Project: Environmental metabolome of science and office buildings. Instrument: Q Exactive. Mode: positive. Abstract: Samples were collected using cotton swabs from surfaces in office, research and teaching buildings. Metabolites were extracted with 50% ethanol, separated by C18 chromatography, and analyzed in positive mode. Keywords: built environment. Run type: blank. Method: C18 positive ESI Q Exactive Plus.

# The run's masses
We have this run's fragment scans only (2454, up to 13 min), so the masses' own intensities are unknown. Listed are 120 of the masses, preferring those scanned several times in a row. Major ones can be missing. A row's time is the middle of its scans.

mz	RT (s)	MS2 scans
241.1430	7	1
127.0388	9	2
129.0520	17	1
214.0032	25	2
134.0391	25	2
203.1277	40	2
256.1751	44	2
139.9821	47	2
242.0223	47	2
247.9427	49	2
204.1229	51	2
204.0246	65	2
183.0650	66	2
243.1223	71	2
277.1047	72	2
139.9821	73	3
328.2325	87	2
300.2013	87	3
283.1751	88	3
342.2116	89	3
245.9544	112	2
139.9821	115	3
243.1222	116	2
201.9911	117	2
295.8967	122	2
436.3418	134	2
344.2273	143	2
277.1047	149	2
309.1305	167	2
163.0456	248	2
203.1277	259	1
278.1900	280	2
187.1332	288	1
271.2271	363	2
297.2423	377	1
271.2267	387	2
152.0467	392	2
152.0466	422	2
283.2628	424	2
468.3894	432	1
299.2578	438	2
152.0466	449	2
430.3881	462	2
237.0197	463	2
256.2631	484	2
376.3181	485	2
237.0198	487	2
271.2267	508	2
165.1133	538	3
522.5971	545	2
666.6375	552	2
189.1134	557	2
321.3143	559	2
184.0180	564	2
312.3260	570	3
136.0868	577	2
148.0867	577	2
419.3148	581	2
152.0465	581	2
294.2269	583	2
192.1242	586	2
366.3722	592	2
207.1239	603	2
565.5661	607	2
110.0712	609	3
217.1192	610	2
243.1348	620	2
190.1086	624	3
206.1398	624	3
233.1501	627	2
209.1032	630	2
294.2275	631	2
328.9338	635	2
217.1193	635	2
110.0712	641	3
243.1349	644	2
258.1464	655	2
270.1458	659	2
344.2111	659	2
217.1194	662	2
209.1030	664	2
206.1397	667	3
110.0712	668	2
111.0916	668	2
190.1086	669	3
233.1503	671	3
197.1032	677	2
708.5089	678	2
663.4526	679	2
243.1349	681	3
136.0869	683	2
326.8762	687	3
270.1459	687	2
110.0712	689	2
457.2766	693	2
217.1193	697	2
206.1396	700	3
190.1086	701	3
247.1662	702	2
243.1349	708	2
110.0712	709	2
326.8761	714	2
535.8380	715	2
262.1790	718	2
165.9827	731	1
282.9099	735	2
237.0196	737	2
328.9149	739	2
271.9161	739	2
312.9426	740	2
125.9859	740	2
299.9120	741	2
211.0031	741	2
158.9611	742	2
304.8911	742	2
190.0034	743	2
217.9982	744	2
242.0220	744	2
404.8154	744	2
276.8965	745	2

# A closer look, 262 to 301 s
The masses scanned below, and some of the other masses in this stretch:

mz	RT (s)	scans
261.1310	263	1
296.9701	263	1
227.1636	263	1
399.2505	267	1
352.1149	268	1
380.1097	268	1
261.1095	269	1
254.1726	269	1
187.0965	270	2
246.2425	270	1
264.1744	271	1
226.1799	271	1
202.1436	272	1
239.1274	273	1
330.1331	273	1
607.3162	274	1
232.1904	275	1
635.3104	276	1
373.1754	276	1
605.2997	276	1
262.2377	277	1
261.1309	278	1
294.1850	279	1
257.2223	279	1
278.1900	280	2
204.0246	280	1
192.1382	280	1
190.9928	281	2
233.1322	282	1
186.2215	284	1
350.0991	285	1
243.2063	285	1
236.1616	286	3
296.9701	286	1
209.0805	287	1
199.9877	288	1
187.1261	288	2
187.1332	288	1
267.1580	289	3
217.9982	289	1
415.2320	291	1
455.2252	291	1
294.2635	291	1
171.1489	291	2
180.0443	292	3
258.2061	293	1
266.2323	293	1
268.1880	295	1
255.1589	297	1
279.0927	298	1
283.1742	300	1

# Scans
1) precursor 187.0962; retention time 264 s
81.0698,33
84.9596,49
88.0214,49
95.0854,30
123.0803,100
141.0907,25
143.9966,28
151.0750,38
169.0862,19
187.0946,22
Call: Ion C9H15O4+, likely [M+H]+ of C9H14O4; structure open.
Peak assignments:
  m/z 81.0698 C6H9+
  m/z 95.0854 C7H11+ (C2H4O4 lost)
  m/z 123.0803 C8H11O+ (CH2O2 + H2O lost)
  m/z 141.0907 C8H13O2+ (CH2O2 lost)
  m/z 151.0750 C9H11O2+ (2 H2O lost)
  m/z 169.0862 C9H13O3+ (H2O lost)
  m/z 187.0946 precursor

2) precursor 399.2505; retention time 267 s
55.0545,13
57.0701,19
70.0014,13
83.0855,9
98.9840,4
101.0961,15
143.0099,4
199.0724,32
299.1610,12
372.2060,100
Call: Tri(butoxyethyl)phosphate, CCCCOCCOP(=O)(OCCOCCCC)OCCOCCCC; C18H39O7P, [M+H]+. No standard was run. Much of the strong signal is not assigned to this ion.

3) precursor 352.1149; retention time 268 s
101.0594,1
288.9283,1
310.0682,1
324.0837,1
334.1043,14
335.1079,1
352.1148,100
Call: Ion formula probably C18H19NNaO5+.
Peak assignments:
  m/z 101.0594 C5H9O2+
  m/z 310.0682 C15H13NNaO5+ (C3H6 lost)
  m/z 324.0837 C16H15NNaO5+ (C2H4 lost)
  m/z 334.1043 C18H17NNaO4+ (H2O lost)
  m/z 352.1148 precursor

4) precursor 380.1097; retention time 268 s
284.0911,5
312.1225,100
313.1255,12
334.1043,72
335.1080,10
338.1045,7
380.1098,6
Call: Ion C19H19NNaO6+, likely [M+Na]+ of C19H19NO6; structure open. This ion alone may not settle the call.
Peak assignments:
  m/z 284.0911 C16H14NO4+ (C3H5NaO2 lost)
  m/z 312.1225 C18H18NO4+ (CHNaO2 lost)
  m/z 334.1043 C18H17NNaO4+ (CH2O2 lost)
  m/z 380.1098 precursor

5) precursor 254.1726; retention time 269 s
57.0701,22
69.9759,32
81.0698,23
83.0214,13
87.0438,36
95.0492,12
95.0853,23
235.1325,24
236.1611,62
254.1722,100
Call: Ion formula probably C12H25NNaO3+. This ion alone may not settle the call.
Peak assignments:
  m/z 57.0701 C4H9+
  m/z 81.0698 C6H9+
  m/z 87.0438 C4H7O2+
  m/z 95.0492 C6H7O+
  m/z 95.0853 C7H11+
  m/z 236.1611 C12H23NNaO2+ (H2O lost)
  m/z 254.1722 precursor

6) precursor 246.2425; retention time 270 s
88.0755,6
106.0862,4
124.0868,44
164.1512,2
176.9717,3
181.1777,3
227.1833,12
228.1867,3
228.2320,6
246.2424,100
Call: Ion C14H32NO2+, likely [M+NH4]+ of C14H28O2; structure open.

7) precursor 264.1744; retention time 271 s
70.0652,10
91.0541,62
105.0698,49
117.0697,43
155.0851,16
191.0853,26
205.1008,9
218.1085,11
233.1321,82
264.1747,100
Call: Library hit: Nortriptyline; C19H21N; [M+H]+; c1cccc2c1C(=CCCNC)c1ccccc1CC2.
Peak assignments:
  m/z 70.0652 C4H8N+
  m/z 91.0541 C7H7+ benzyl/tropylium
  m/z 105.0698 C8H9+
  m/z 117.0697 C9H9+
  m/z 155.0851 C12H11+
  m/z 191.0853 C15H11+ (C4H11N lost)
  m/z 205.1008 C16H13+ (piece *C=C1c2ccccc2CCc2ccccc21)
  m/z 218.1085 C17H14+•
  m/z 233.1321 C18H17+ (CH5N lost)
  m/z 264.1747 precursor

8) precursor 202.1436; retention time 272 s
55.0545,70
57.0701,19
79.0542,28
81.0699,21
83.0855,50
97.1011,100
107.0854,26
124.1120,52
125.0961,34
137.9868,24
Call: Ion C10H20NO3+, likely [M+H]+ of C10H19NO3; structure open.
Peak assignments:
  m/z 55.0545 C4H7+
  m/z 57.0701 C4H9+
  m/z 79.0542 C6H7+
  m/z 81.0699 C6H9+
  m/z 83.0855 C6H11+
  m/z 97.1011 C7H13+
  m/z 107.0854 C8H11+
  m/z 124.1120 C8H14N+ (C2H6O3 lost)
  m/z 125.0961 C8H13O+ (C2H7NO2 lost)
Possible structures for C10H19NO3 [M+H]+ (probability):
  0.18 methyl 9-amino-9-oxononanoate, COC(=O)CCCCCCCC(N)=O
  0.82 not listed

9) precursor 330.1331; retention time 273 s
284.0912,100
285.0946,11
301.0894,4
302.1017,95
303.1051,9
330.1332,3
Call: Ion C18H20NO5+, likely [M+H]+ of C18H19NO5; structure open.
Peak assignments:
  m/z 284.0912 C16H14NO4+ (C2H6O lost)
  m/z 302.1017 C16H16NO5+ (C2H4 lost)
  m/z 330.1332 precursor

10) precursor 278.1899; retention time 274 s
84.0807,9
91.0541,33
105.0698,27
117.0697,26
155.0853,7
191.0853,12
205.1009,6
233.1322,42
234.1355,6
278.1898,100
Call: C20H23N, seen as [M+H]+. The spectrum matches Amitriptyline, CN(C)CCC=C1c2ccccc2CCc2ccccc21 (MSI level 2). Class: Benzenoids > Dibenzocycloheptenes.
Peak assignments:
  m/z 84.0807 C5H10N+
  m/z 91.0541 C7H7+ benzyl/tropylium
  m/z 105.0698 C8H9+
  m/z 117.0697 C9H9+
  m/z 155.0853 C12H11+
  m/z 191.0853 C15H11+ (C5H13N lost)
  m/z 205.1009 C16H13+ (piece *C=C1c2ccccc2CCc2ccccc21)
  m/z 233.1322 C18H17+ (C2H7N lost)
  m/z 278.1898 precursor

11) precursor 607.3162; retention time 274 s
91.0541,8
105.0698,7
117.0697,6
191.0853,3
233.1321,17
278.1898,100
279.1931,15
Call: By mass alone: 117.0697 C9H9+, 105.0698 C8H9+, 91.0541 C7H7+.

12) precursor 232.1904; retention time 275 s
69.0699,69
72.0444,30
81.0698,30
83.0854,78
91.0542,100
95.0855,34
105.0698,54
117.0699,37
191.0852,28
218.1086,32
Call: Composition C12H26NO3+; not identified further.
Peak assignments:
  m/z 69.0699 C5H9+
  m/z 72.0444 C3H6NO+
  m/z 81.0698 C6H9+
  m/z 83.0854 C6H11+
  m/z 91.0542 C7H7+
  m/z 95.0855 C7H11+
  m/z 105.0698 C8H9+
  m/z 117.0699 C9H9+

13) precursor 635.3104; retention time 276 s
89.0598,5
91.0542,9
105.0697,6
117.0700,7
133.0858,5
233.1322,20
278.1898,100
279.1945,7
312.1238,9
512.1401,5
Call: By mass alone: 117.0700 C9H9+, 105.0697 C8H9+, 91.0542 C7H7+.

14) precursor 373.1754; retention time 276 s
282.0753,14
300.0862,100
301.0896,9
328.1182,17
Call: Tentative formulas, best first: C20H25N2O5+ 0.79. The first would be C20H24N2O5 as [M+H]+. Under C20H25N2O5+: peaks explained: 328.1182 C18H18NO5+, 300.0862 C16H14NO5+. Precursor loses C2H7N to 328.1182.

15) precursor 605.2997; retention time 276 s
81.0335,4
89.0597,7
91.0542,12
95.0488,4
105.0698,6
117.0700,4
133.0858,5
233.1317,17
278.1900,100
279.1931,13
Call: Tentative formulas, best first: C30H45N4O7S+ 0.16. By mass alone: 133.0858 C6H13O3+, 105.0698 C8H9+, 91.0542 C7H7+, 89.0597 C4H9O2+.

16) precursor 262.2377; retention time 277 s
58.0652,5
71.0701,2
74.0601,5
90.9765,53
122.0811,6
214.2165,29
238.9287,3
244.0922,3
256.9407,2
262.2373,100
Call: Ion formula probably C14H32NO3+. This ion alone may not settle the call.

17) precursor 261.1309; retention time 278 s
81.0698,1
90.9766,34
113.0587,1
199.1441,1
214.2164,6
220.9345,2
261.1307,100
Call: Ion formula probably C10H22NaO6+. This ion alone may not settle the call.

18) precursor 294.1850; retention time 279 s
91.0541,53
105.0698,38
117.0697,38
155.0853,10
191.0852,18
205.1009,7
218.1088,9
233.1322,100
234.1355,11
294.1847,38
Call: Composition C20H24NO+; not identified further. Class: Dibenzocycloheptenes.
Peak assignments:
  m/z 91.0541 C7H7+
  m/z 105.0698 C8H9+
  m/z 117.0697 C9H9+
  m/z 155.0853 C12H11+
  m/z 191.0852 C15H11+
  m/z 205.1009 C16H13+ (C4H11NO lost)
  m/z 233.1322 C18H17+ (C2H7NO lost)
  m/z 294.1847 precursor

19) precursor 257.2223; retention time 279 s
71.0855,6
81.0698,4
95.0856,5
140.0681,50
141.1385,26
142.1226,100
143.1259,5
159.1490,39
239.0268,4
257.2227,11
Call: Ion C14H29N2O2+, likely [M+H]+ of C14H28N2O2; structure open.
Peak assignments:
  m/z 71.0855 C5H11+
  m/z 95.0856 C7H11+
  m/z 141.1385 C8H17N2+
  m/z 142.1226 C8H16NO+
  m/z 159.1490 C8H19N2O+ (C6H10O lost)
  m/z 257.2227 precursor
Possible structures for C14H28N2O2 [M+H]+ (probability):
  0.48 N-[2-(hexanoylamino)ethyl]hexanamide, CCCCCC(=O)NCCNC(=O)CCCCC
  0.52 not listed

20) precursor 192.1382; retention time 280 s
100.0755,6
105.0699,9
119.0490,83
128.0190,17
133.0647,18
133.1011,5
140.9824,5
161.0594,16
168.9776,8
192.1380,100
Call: Composition C12H18NO+; not identified further. This scan alone may not settle the call.
Peak assignments:
  m/z 100.0755 C5H10NO+ (C7H8 lost)
  m/z 105.0699 C8H9+ (C4H9NO lost)
  m/z 119.0490 C8H7O+ (C4H11N lost)
  m/z 133.0647 C9H9O+ (C3H9N lost)
  m/z 133.1011 C10H13+ (C2H5NO lost)
  m/z 192.1380 precursor

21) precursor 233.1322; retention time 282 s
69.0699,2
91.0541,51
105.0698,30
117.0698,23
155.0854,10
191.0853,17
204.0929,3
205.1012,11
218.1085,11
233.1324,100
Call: Composition C18H17+; not identified further. May be an in-source fragment.
Peak assignments:
  m/z 69.0699 C5H9+
  m/z 91.0541 C7H7+
  m/z 105.0698 C8H9+
  m/z 117.0698 C9H9+
  m/z 155.0854 C12H11+ (C6H6 lost)
  m/z 191.0853 C15H11+ (C3H6 lost)
  m/z 205.1012 C16H13+ (C2H4 lost)
  m/z 218.1085 C17H14+•
  m/z 233.1324 precursor

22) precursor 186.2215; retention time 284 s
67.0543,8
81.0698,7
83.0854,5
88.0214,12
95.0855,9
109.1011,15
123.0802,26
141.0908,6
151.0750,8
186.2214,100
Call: Ion formula probably C12H28N+. This spectrum alone may not be enough to confirm it.

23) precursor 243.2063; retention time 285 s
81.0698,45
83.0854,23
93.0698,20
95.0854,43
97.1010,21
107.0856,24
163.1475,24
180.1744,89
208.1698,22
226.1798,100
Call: Ion C13H27N2O2+, likely [M+H]+ of C13H26N2O2; structure open. Class: Fatty Acyls.
Peak assignments:
  m/z 81.0698 C6H9+
  m/z 83.0854 C6H11+
  m/z 93.0698 C7H9+
  m/z 95.0854 C7H11+
  m/z 97.1010 C7H13+
  m/z 107.0856 C8H11+
  m/z 163.1475 C12H19+
  m/z 180.1744 C12H22N+ (CH5NO2 lost)
  m/z 208.1698 C13H22NO+ (H2O + NH3 lost)
  m/z 226.1798 C13H24NO2+ (NH3 lost)
Possible structures for C13H26N2O2 [M+H]+ (probability):
  0.36 tridecanediamide, NC(=O)CCCCCCCCCCCC(N)=O
  0.64 not listed

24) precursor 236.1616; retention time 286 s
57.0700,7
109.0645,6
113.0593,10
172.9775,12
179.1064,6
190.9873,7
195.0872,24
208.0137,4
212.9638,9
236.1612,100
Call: Composition C12H23NNaO2+; not identified further. This ion alone may not settle the call.

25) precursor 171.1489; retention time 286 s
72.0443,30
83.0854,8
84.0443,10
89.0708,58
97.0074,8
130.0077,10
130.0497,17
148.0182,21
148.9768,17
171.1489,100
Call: Ion C9H19N2O+, likely [M+H]+ of C9H18N2O; structure open. This scan alone may not settle the call.
Peak assignments:
  m/z 72.0443 C3H6NO+ (C6H13N lost)
  m/z 83.0854 C6H11+ (C3H8N2O lost)
  m/z 84.0443 C4H6NO+ (C5H13N lost)
  m/z 89.0708 C3H9N2O+ (C6H10 lost)
  m/z 171.1489 precursor

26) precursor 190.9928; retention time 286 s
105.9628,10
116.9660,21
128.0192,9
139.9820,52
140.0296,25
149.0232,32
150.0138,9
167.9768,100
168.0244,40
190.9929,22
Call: Reads as inorganic or metal-containing ion.

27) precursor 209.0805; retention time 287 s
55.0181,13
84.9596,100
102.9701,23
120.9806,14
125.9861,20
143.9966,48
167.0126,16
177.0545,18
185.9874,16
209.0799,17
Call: Composition C11H13O4+; not identified further. This scan alone may not settle the call. Much of the strong signal is not assigned to this ion.

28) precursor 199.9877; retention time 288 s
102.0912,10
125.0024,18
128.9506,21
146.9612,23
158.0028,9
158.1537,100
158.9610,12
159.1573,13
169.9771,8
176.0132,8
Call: Reads as iron adduct ion (FeC5H8N2O3+).

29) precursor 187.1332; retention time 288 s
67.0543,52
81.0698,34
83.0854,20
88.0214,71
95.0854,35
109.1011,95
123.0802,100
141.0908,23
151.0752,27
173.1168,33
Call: Ion C10H19O3+, likely [M+H]+ of C10H18O3; structure open.
Peak assignments:
  m/z 67.0543 C5H7+
  m/z 81.0698 C6H9+
  m/z 83.0854 C6H11+
  m/z 95.0854 C7H11+ (C3H8O3 lost)
  m/z 109.1011 C8H13+ (C2H6O3 lost)
  m/z 123.0802 C8H11O+
  m/z 141.0908 C8H13O2+ (C2H6O lost)
  m/z 173.1168 C9H17O3+ (CH2 lost)

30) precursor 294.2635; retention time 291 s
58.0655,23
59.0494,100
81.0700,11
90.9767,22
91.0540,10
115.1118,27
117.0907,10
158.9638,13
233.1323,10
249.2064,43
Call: Precursor loses C2H7N to 249.2064. By mass alone: 91.0540 C7H7+, 81.0700 C6H9+, 59.0494 C3H7O+, 58.0655 C3H8N+.

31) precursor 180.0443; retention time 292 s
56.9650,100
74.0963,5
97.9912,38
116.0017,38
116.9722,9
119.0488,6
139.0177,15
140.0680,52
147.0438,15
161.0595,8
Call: No annotation.

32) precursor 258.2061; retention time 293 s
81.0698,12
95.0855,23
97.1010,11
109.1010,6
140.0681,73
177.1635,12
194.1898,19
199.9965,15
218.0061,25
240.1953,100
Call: Ion C14H28NO3+, likely [M+H]+ of C14H27NO3; structure open.
Peak assignments:
  m/z 81.0698 C6H9+
  m/z 95.0855 C7H11+
  m/z 97.1010 C7H13+
  m/z 109.1010 C8H13+
  m/z 177.1635 C13H21+
  m/z 194.1898 C13H24N+ (CH2O2 + H2O lost)
  m/z 240.1953 C14H26NO2+ (H2O lost)

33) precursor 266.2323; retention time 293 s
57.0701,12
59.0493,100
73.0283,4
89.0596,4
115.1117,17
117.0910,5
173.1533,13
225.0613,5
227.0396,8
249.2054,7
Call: Ion C13H32NO4+, likely [M+NH4]+ of C13H28O4; structure open. Class: Organooxygen compounds.
Peak assignments:
  m/z 57.0701 C4H9+
  m/z 59.0493 C3H7O+
  m/z 73.0283 C3H5O2+
  m/z 89.0596 C4H9O2+
  m/z 115.1117 C7H15O+
  m/z 117.0910 C6H13O2+
  m/z 173.1533 C10H21O2+
  m/z 249.2054 C13H29O4+ (NH3 lost)
Possible structures for C13H28O4 [M+NH4]+ (probability):
  0.22 3-[3-(3-butoxypropoxy)propoxy]propan-1-ol, CCCCOCCCOCCCOCCCO
  0.03 Tri(propylene glycol) butyl ether, CCCCOCC(C)OCC(C)OCC(C)O
  0.03 CCCCOCCCOCCCOCCOC (in silico)
  0.72 not listed

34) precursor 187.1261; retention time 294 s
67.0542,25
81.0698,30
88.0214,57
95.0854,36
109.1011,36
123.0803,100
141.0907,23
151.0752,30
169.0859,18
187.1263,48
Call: Ion formula probably C9H19N2S+.
Peak assignments:
  m/z 67.0542 C5H7+
  m/z 81.0698 C6H9+
  m/z 88.0214 C3H6NS+ (C6H13N lost)
  m/z 95.0854 C7H11+ (C2H8N2S lost)
  m/z 109.1011 C8H13+ (CH6N2S lost)
  m/z 187.1263 precursor
Possible structures for C9H18N2S [M+H]+ (probability):
  0.37 3-cyclohexyl-1,1-dimethylthiourea, CN(C)C(=S)NC1CCCCC1
  0.63 not listed

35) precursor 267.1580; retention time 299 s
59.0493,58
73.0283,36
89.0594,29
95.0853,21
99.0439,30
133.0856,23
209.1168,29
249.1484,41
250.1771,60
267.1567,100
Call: Precursor loses H2O to 249.1484. By mass alone: 133.0856 C6H13O3+, 99.0439 C5H7O2+, 95.0853 C7H11+, 89.0594 C4H9O2+, 73.0283 C3H5O2+, 59.0493 C3H7O+. Possible markers: 133.0856 (polyethylene glycol unit), 89.0594 (polyethylene glycol unit).

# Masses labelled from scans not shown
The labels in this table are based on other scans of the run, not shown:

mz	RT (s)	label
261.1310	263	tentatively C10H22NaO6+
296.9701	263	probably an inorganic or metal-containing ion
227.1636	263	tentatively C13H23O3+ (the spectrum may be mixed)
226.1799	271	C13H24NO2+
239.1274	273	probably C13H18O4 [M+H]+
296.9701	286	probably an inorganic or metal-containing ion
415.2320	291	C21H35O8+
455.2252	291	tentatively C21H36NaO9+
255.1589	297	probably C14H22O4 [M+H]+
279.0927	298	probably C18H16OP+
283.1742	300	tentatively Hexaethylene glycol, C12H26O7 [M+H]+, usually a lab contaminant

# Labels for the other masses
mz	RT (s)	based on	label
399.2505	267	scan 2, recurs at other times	likely Tri(butoxyethyl)phosphate, C18H39O7P [M+H]+ (the spectrum may be mixed), usually a lab contaminant (perhaps background, or a peak's tail)
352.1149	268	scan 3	tentatively C18H19NNaO5+
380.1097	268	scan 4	probably C19H19NO6 [M+Na]+
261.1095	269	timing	probably [M+Na]+ of the molecule that gives 239.1274 (C13H18O4)
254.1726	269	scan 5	tentatively C12H25NNaO3+
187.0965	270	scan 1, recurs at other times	probably C9H14O4 [M+H]+ (perhaps background, or a peak's tail)
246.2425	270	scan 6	probably C14H28O2 [M+NH4]+
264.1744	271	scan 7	putatively Nortriptyline, C19H21N [M+H]+
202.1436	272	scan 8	probably C10H19NO3 [M+H]+
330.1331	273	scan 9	probably C18H19NO5 [M+H]+
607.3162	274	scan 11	not assigned
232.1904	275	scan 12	C12H26NO3+
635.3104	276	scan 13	not assigned
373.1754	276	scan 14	not assigned
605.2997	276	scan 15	not assigned
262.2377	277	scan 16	tentatively C14H32NO3+
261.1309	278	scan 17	tentatively C10H22NaO6+
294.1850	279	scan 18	C20H24NO+
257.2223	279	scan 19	probably C14H28N2O2 [M+H]+
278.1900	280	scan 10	putatively Amitriptyline, C20H23N [M+H]+
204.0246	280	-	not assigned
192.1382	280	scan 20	probably C12H18NO+
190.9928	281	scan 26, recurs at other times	probably an inorganic or metal-containing ion (perhaps background, or a peak's tail)
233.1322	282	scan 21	C18H17+
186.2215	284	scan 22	tentatively C12H28N+
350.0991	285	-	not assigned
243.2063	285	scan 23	probably C13H26N2O2 [M+H]+
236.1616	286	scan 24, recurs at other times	probably C12H23NNaO2+ (perhaps background, or a peak's tail)
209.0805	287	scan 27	probably C11H13O4+ (the spectrum may be mixed)
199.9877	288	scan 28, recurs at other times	probably an iron adduct ion (perhaps background, or a peak's tail)
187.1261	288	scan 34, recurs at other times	tentatively C9H19N2S+ (perhaps background, or a peak's tail)
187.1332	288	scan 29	probably C10H18O3 [M+H]+
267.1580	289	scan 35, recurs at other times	not assigned (perhaps background, or a peak's tail)
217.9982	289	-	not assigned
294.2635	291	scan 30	not assigned
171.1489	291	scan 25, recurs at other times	probably C9H18N2O [M+H]+ (perhaps background, or a peak's tail)
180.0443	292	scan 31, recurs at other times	not assigned (perhaps background, or a peak's tail)
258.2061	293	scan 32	probably C14H27NO3 [M+H]+
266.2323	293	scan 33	probably C13H28O4 [M+NH4]+
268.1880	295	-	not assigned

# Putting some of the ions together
- At 273 s, 2 masses probably come from one molecule, C13H18O4: 239.1274 [M+H]+ and 261.1095 [M+Na]+.